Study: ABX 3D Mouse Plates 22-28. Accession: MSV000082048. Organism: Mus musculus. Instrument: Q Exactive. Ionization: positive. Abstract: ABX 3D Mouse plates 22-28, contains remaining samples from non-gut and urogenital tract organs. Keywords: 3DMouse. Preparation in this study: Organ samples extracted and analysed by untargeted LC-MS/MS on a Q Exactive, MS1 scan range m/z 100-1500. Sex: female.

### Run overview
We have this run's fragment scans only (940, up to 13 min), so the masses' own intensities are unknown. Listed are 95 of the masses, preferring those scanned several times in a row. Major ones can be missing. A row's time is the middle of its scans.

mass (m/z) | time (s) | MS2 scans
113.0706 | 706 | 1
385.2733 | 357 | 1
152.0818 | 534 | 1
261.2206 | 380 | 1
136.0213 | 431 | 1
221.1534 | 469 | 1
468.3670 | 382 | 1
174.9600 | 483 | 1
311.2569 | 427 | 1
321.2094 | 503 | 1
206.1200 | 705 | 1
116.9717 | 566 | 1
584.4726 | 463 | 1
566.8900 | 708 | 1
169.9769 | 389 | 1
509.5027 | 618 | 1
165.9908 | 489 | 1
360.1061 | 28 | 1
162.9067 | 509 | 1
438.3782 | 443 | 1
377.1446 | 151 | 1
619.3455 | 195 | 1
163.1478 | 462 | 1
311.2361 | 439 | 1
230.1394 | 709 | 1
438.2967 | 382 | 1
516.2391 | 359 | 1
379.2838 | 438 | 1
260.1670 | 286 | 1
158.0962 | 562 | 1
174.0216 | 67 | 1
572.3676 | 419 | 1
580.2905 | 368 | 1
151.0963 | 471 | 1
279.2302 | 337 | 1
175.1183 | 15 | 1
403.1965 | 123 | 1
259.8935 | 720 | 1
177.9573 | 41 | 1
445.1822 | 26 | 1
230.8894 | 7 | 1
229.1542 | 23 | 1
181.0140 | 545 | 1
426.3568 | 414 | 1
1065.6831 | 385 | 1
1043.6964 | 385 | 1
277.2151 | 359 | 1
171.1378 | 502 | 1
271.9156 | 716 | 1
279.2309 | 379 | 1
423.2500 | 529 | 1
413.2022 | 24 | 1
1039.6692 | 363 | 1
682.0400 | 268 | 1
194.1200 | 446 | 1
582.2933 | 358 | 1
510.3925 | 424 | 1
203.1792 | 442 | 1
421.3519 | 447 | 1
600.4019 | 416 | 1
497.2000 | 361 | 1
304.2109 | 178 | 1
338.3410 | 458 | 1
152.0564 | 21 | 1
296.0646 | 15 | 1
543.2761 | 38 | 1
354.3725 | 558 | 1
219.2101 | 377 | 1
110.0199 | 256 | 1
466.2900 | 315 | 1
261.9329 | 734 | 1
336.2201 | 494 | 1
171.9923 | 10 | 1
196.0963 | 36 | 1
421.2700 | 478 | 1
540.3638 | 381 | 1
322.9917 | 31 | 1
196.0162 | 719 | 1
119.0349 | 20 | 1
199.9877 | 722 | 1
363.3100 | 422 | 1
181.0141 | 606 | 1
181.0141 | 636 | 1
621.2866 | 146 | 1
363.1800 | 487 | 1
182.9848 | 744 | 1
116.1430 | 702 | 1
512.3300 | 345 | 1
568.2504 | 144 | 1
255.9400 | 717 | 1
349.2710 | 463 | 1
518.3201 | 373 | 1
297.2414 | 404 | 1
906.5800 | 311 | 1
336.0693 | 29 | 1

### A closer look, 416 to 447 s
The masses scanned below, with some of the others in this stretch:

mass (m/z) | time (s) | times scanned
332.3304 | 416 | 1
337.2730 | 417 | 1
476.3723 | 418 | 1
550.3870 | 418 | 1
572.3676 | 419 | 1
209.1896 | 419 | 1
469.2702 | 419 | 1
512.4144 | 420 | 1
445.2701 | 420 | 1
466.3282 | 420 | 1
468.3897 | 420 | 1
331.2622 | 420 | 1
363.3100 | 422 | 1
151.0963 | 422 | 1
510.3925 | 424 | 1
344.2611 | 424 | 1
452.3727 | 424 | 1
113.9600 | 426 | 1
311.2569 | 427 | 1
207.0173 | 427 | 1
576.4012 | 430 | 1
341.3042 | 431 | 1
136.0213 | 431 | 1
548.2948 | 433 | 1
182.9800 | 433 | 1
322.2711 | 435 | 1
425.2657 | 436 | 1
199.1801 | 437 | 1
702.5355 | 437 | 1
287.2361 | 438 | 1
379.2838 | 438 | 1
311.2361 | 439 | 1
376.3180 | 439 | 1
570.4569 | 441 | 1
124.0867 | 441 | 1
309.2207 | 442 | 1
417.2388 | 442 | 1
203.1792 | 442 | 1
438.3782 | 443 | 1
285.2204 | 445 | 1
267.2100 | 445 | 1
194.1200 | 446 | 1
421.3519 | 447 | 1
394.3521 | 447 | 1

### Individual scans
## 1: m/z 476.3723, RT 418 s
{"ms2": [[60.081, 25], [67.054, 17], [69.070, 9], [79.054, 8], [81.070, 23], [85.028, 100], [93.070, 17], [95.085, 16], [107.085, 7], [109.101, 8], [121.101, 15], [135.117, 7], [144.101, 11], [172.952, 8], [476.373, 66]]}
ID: Composition C29H50NO4+; not identified further.
Fragment ions:
  476.373 = precursor
  144.101 = C7H14NO2+
  135.117 = C10H15+
  121.101 = C9H13+
  109.101 = C8H13+
  107.085 = C8H11+
  95.085 = C7H11+
  93.070 = C7H9+
  85.028 = C4H5O2+
  81.070 = C6H9+
  79.054 = C6H7+
  69.070 = C5H9+
  67.054 = C5H7+
  60.081 = C3H10N+

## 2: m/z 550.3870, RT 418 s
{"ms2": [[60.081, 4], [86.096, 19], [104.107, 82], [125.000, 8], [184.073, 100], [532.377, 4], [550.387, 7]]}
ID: Level 3: LPC 20:1 | C28H56NO7P | [M+H]+.
Fragment ions:
  550.387 = precursor
  532.377 = C28H55NO6P+ (loss of H2O)
  184.073 = C5H15NO4P+
  125.000 = C2H6O4P+
  104.107 = C5H14NO+
  86.096 = C5H12N+
  60.081 = C3H10N+

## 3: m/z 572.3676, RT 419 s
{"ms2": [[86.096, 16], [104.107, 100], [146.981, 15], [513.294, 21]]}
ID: Elutes with scan 2, and together they fit one molecule, C28H56NO7P, as [M+H]+ there and [M+Na]+ here. That would make the ion C28H56NNaO7P+.
Fragment ions:
  513.294 = C25H47NaO7P+ (loss of C3H9N)
  146.981 = C2H5NaO4P+
  104.107 = C5H14NO+
  86.096 = C5H12N+

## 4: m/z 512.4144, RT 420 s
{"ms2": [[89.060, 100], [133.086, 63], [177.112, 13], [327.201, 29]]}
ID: C26H58NO8+; most likely C26H54O8 as [M+NH4]+. No structure assigned.
Fragment ions:
  327.201 = C14H31O8+
  177.112 = C8H17O4+
  133.086 = C6H13O3+
  89.060 = C4H9O2+

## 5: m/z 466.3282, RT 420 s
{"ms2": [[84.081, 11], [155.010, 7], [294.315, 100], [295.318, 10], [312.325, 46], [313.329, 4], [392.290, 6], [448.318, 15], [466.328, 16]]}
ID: C23H49NO6P+; most likely C23H48NO6P as [M+H]+. No structure assigned. Likely class: Glycerophospholipids.
Fragment ions:
  466.328 = precursor
  448.318 = C23H47NO5P+ (loss of H2O)
  312.325 = C20H42NO+
  294.315 = C20H40N+
  155.010 = C3H8O5P+
  84.081 = C5H10N+

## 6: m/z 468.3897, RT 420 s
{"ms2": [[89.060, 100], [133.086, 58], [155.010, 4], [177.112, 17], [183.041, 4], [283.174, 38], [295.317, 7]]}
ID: C24H54NO7+; most likely C24H50O7 as [M+NH4]+. No structure assigned.
Ranked candidates for C24H50O7 [M+NH4]+:
  Hexaethylene glycol monododecyl ether, CCCCCCCCCCCCOCCOCCOCCOCCOCCOCCO 15%
  CCCCCCCCCCC(C)OCCOCCOCCOCCOCCOCCO (in silico) 5%
  CCCCCCCC(CCCC)OCCOCCOCCOCCOCCOCCO 4%
  none of these 76%
Fragment ions:
  283.174 = C12H27O7+

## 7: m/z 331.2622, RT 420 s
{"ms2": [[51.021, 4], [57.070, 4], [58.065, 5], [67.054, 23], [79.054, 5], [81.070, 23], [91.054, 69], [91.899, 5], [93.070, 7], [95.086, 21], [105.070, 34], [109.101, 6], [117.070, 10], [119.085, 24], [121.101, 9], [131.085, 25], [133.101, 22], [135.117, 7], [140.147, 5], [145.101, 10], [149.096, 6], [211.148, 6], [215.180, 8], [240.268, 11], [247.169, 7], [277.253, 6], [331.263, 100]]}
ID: Composition C22H35O2+; not identified further.
Fragment ions:
  331.263 = precursor
  277.253 = C19H33O+ (loss of C3H2O)
  247.169 = C16H23O2+ (loss of C6H12)
  215.180 = C16H23+
  149.096 = C10H13O+
  145.101 = C11H13+
  135.117 = C10H15+
  133.101 = C10H13+
  131.085 = C10H11+
  121.101 = C9H13+
  119.085 = C9H11+
  117.070 = C9H9+
  109.101 = C8H13+
  105.070 = C8H9+
  95.086 = C7H11+
  93.070 = C7H9+
  91.054 = C7H7+
  81.070 = C6H9+
  79.054 = C6H7+
  67.054 = C5H7+
  57.070 = C4H9+

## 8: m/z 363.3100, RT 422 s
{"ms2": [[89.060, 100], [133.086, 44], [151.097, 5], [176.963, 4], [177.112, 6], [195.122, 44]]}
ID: C20H43O5+; most likely C20H42O5 as [M+H]+. No structure assigned.
Fragment ions:
  195.122 = C8H19O5+

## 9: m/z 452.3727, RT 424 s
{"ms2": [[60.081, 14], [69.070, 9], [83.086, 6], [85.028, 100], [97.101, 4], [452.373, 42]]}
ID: Composition C27H50NO4+; not identified further.
Fragment ions:
  452.373 = precursor
  97.101 = C7H13+
  85.028 = C4H5O2+
  83.086 = C6H11+
  69.070 = C5H9+
  60.081 = C3H10N+

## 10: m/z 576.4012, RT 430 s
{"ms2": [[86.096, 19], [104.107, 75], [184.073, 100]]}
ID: Lipid: LPC 22:2 (C30H58NO7P, [M+H]+). Double-bond position and branching are not determined.
Fragment ions:
  184.073 = C5H15NO4P+
  104.107 = C5H14NO+
  86.096 = C5H12N+

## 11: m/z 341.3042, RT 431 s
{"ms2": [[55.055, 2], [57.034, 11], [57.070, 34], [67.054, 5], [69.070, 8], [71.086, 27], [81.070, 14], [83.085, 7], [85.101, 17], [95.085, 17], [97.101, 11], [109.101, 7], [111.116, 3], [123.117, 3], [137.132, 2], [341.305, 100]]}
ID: Composition C21H41O3+; not identified further. May be an in-source fragment.
Fragment ions:
  341.305 = precursor
  137.132 = C10H17+
  123.117 = C9H15+
  111.116 = C8H15+
  109.101 = C8H13+
  97.101 = C7H13+
  95.085 = C7H11+
  85.101 = C6H13+
  83.085 = C6H11+
  81.070 = C6H9+
  71.086 = C5H11+
  69.070 = C5H9+
  67.054 = C5H7+
  57.070 = C4H9+
  57.034 = C3H5O+
  55.055 = C4H7+

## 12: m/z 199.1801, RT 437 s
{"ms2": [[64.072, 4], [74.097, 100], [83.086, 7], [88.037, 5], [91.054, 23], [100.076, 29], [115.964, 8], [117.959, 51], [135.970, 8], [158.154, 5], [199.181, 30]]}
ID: C11H23N2O+; most likely C11H22N2O as [M+H]+. No structure assigned.
Ranked candidates for C11H22N2O [M+H]+:
  3-cyclohexyl-1,1-diethylurea, CCN(CC)C(=O)NC1CCCCC1 38%
  none of these 62%
Fragment ions:
  199.181 = precursor
  158.154 = C9H20NO+ (loss of C2H3N)
  100.076 = C5H10NO+ (loss of C6H13N)
  91.054 = C7H7+
  83.086 = C6H11+
  74.097 = C4H12N+

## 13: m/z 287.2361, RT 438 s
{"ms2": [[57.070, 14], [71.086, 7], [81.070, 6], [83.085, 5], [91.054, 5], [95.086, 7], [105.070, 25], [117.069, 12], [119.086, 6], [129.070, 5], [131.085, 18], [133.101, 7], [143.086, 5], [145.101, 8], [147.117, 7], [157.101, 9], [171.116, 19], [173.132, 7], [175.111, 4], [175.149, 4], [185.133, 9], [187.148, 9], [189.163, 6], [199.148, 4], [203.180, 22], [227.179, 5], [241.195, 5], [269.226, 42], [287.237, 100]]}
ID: Composition C20H31O+; not identified further.
Fragment ions:
  287.237 = precursor
  269.226 = C20H29+ (loss of H2O)
  241.195 = C18H25+ (loss of C2H6O)
  227.179 = C17H23+ (loss of C3H8O)
  203.180 = C15H23+ (loss of C5H8O)
  199.148 = C15H19+ (loss of C5H12O)
  189.163 = C14H21+ (loss of C6H10O)
  187.148 = C14H19+
  185.133 = C14H17+
  175.111 = C12H15O+
  173.132 = C13H17+
  171.116 = C13H15+
  157.101 = C12H13+
  147.117 = C11H15+
  145.101 = C11H13+
  143.086 = C11H11+
  133.101 = C10H13+
  131.085 = C10H11+
  129.070 = C10H9+
  119.086 = C9H11+
  117.069 = C9H9+
  105.070 = C8H9+
  95.086 = C7H11+
  91.054 = C7H7+
  83.085 = C6H11+
  81.070 = C6H9+
  71.086 = C5H11+
  57.070 = C4H9+

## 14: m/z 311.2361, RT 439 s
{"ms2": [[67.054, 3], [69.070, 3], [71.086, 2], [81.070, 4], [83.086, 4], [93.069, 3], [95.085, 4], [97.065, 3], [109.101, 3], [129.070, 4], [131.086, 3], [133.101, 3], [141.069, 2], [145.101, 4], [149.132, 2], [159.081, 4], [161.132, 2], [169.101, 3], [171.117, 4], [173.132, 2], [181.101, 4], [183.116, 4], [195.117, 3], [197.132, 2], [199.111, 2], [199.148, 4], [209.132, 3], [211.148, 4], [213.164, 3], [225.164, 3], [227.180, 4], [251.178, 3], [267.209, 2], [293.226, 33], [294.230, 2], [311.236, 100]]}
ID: Composition C22H31O+; not identified further.
Fragment ions:
  311.236 = precursor
  293.226 = C22H29+ (loss of H2O)
  251.178 = C19H23+ (loss of C3H8O)
  227.180 = C17H23+ (loss of C5H8O)
  225.164 = C17H21+ (loss of C5H10O)
  213.164 = C16H21+ (loss of C6H10O)
  211.148 = C16H19+
  209.132 = C16H17+
  199.148 = C15H19+
  199.111 = C14H15O+
  197.132 = C15H17+
  195.117 = C15H15+
  183.116 = C14H15+
  181.101 = C14H13+
  173.132 = C13H17+
  171.117 = C13H15+
  169.101 = C13H13+
  161.132 = C12H17+
  159.081 = C11H11O+
  149.132 = C11H17+
  145.101 = C11H13+
  141.069 = C11H9+
  133.101 = C10H13+
  131.086 = C10H11+
  129.070 = C10H9+
  109.101 = C8H13+
  97.065 = C6H9O+
  95.085 = C7H11+
  93.069 = C7H9+
  83.086 = C6H11+
  81.070 = C6H9+
  71.086 = C5H11+
  69.070 = C5H9+
  67.054 = C5H7+

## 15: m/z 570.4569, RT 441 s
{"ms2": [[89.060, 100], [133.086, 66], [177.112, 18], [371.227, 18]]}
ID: C29H64NO9+; most likely C29H60O9 as [M+NH4]+. No structure assigned.
Ranked candidates for C29H60O9 [M+NH4]+:
  CCCCCCCCCCCC(C)OCCOCCOCCOCCOCCOCCOCCOCCO 26%
  CCCCCCCCCCCCCOCCOCCOCCOCCOCCOCCOCCOCCO 14%
  CCCCCCCCCCC(CC)OCCOCCOCCOCCOCCOCCOCCOCCO (in silico) 4%
  CCCCCCC(CCCCCC)OCCOCCOCCOCCOCCOCCOCCOCCO (in silico) 3%
  none of these 53%
Fragment ions:
  371.227 = C16H35O9+
  177.112 = C8H17O4+
  133.086 = C6H13O3+
  89.060 = C4H9O2+

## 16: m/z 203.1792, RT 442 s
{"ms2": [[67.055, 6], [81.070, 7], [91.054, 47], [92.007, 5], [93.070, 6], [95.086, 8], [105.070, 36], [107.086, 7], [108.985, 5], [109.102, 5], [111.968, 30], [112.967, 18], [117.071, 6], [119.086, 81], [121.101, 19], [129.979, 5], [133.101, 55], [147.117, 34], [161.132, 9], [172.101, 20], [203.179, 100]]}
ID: Composition C15H23+; not identified further.
Fragment ions:
  203.179 = precursor
  161.132 = C12H17+ (loss of C3H6)
  147.117 = C11H15+ (loss of C4H8)
  133.101 = C10H13+ (loss of C5H10)
  121.101 = C9H13+ (loss of C6H10)
  119.086 = C9H11+ (loss of C6H12)
  117.071 = C9H9+ (loss of C6H14)
  109.102 = C8H13+ (loss of C7H10)
  107.086 = C8H11+ (loss of C7H12)
  105.070 = C8H9+ (loss of C7H14)
  95.086 = C7H11+
  93.070 = C7H9+
  91.054 = C7H7+
  81.070 = C6H9+
  67.055 = C5H7+

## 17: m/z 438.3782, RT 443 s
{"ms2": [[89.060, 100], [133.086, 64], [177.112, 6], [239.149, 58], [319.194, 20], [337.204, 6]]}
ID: C23H52NO6+; most likely C23H48O6 as [M+NH4]+. No structure assigned.
Ranked candidates for C23H48O6 [M+NH4]+:
  2-[2-[2-[2-(2-tridecoxyethoxy)ethoxy]ethoxy]ethoxy]ethanol, CCCCCCCCCCCCCOCCOCCOCCOCCOCCO 14%
  CCCCCCCCCCCC(C)OCCOCCOCCOCCOCCO (in silico) 9%
  CCCCCCCC(CCCCC)OCCOCCOCCOCCOCCO 3%
  none of these 74%
Fragment ions:
  239.149 = C10H23O6+

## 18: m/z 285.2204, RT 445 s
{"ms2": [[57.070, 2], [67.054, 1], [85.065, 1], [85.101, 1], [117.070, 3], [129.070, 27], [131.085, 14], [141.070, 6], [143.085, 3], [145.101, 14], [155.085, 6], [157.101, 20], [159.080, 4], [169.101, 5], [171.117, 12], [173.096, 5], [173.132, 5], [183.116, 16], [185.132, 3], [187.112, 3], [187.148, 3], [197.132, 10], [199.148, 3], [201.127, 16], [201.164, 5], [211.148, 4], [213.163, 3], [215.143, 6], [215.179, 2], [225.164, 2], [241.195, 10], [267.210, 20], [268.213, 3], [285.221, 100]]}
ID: Composition C20H29O+; not identified further.
Fragment ions:
  285.221 = precursor
  267.210 = C20H27+ (loss of H2O)
  241.195 = C18H25+ (loss of C2H4O)
  225.164 = C17H21+ (loss of C3H8O)
  215.179 = C16H23+ (loss of C4H6O)
  215.143 = C15H19O+ (loss of C5H10)
  213.163 = C16H21+ (loss of C4H8O)
  211.148 = C16H19+ (loss of C4H10O)
  201.164 = C15H21+ (loss of C5H8O)
  201.127 = C14H17O+ (loss of C6H12)
  199.148 = C15H19+ (loss of C5H10O)
  197.132 = C15H17+ (loss of C5H12O)
  187.148 = C14H19+ (loss of C6H10O)
  187.112 = C13H15O+ (loss of C7H14)
  185.132 = C14H17+
  183.116 = C14H15+
  173.132 = C13H17+
  173.096 = C12H13O+
  171.117 = C13H15+
  169.101 = C13H13+
  159.080 = C11H11O+
  157.101 = C12H13+
  155.085 = C12H11+
  145.101 = C11H13+
  143.085 = C11H11+
  141.070 = C11H9+
  131.085 = C10H11+
  129.070 = C10H9+
  117.070 = C9H9+
  85.101 = C6H13+
  85.065 = C5H9O+
  67.054 = C5H7+
  57.070 = C4H9+

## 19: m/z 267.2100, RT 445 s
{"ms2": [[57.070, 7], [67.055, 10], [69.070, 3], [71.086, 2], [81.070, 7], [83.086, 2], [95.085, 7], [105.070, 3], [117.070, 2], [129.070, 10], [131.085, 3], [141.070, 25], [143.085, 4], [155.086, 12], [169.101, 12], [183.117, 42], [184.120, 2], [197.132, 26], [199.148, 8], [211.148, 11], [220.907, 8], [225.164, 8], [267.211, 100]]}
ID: Composition C20H27+; not identified further.
Ranked candidates for C20H28O [M+H-H2O]+:
  Dehydroabietal, CC(C)c1ccc2c(c1)CCC1C(C)(C=O)CCCC21C 22%
  none of these 78%
Fragment ions:
  267.211 = precursor
  225.164 = C17H21+ (loss of C3H6)
  211.148 = C16H19+ (loss of C4H8)
  199.148 = C15H19+ (loss of C5H8)
  197.132 = C15H17+ (loss of C5H10)
  183.117 = C14H15+ (loss of C6H12)
  169.101 = C13H13+ (loss of C7H14)
  155.086 = C12H11+
  143.085 = C11H11+
  141.070 = C11H9+
  131.085 = C10H11+
  129.070 = C10H9+
  117.070 = C9H9+
  105.070 = C8H9+
  95.085 = C7H11+
  83.086 = C6H11+
  81.070 = C6H9+
  71.086 = C5H11+
  69.070 = C5H9+
  67.055 = C5H7+
  57.070 = C4H9+

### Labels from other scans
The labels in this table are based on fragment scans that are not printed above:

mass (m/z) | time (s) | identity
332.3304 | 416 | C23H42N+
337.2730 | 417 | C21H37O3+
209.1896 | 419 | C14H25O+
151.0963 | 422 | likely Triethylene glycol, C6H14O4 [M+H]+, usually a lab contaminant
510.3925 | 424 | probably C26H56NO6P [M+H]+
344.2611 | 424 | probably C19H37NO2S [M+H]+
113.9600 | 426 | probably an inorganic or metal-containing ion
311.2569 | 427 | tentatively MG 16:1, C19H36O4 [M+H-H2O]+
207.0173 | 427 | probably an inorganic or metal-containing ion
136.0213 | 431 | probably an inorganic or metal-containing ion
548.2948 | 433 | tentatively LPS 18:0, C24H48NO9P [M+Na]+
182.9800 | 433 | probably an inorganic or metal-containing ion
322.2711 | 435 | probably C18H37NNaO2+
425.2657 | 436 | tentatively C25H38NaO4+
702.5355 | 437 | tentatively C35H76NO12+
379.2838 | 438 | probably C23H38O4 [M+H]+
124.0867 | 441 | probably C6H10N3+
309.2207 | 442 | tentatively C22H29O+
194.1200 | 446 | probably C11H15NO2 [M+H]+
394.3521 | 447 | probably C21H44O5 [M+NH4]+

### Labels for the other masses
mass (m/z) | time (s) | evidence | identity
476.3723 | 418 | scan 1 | C29H50NO4+
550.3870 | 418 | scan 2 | LPC 20:1, C28H56NO7P [M+H]+
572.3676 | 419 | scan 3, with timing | probably [M+Na]+ of the molecule that gives 550.3870 (LPC 20:1)
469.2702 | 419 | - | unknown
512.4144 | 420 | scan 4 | probably C26H54O8 [M+NH4]+, in a PEG-type series, so probably a contaminant
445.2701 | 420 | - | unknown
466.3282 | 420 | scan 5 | probably C23H48NO6P [M+H]+
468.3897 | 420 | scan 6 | probably C24H50O7 [M+NH4]+, in a PEG-type series, so probably a contaminant
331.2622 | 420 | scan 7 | C22H35O2+
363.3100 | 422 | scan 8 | probably C20H42O5 [M+H]+
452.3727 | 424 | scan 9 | C27H50NO4+
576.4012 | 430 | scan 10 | LPC 22:2, C30H58NO7P [M+H]+
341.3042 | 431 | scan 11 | C21H41O3+
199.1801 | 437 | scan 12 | probably C11H22N2O [M+H]+
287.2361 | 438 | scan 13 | C20H31O+
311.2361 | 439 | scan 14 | C22H31O+
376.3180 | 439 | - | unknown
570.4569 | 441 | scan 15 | probably C29H60O9 [M+NH4]+
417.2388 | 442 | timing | probably [M+K]+ of the molecule that gives 379.2838 (C23H38O4)
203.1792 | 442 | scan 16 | C15H23+
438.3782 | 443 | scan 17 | probably C23H48O6 [M+NH4]+
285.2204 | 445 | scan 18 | C20H29O+
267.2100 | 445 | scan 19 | C20H27+
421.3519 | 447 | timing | probably [M+H]+ of the molecule that gives 438.3782 (C23H48O6)

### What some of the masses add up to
- At 418 s, 2 masses probably come from one molecule, LPC 20:1 (C28H56NO7P): 550.3870 [M+H]+ and 572.3676 [M+Na]+.
- At 438 s, 2 masses probably come from one molecule, C23H38O4: 379.2838 [M+H]+ and 417.2388 [M+K]+.
- At 443 s, 2 masses probably come from one molecule, C23H48O6: 438.3782 [M+NH4]+ and 421.3519 [M+H]+.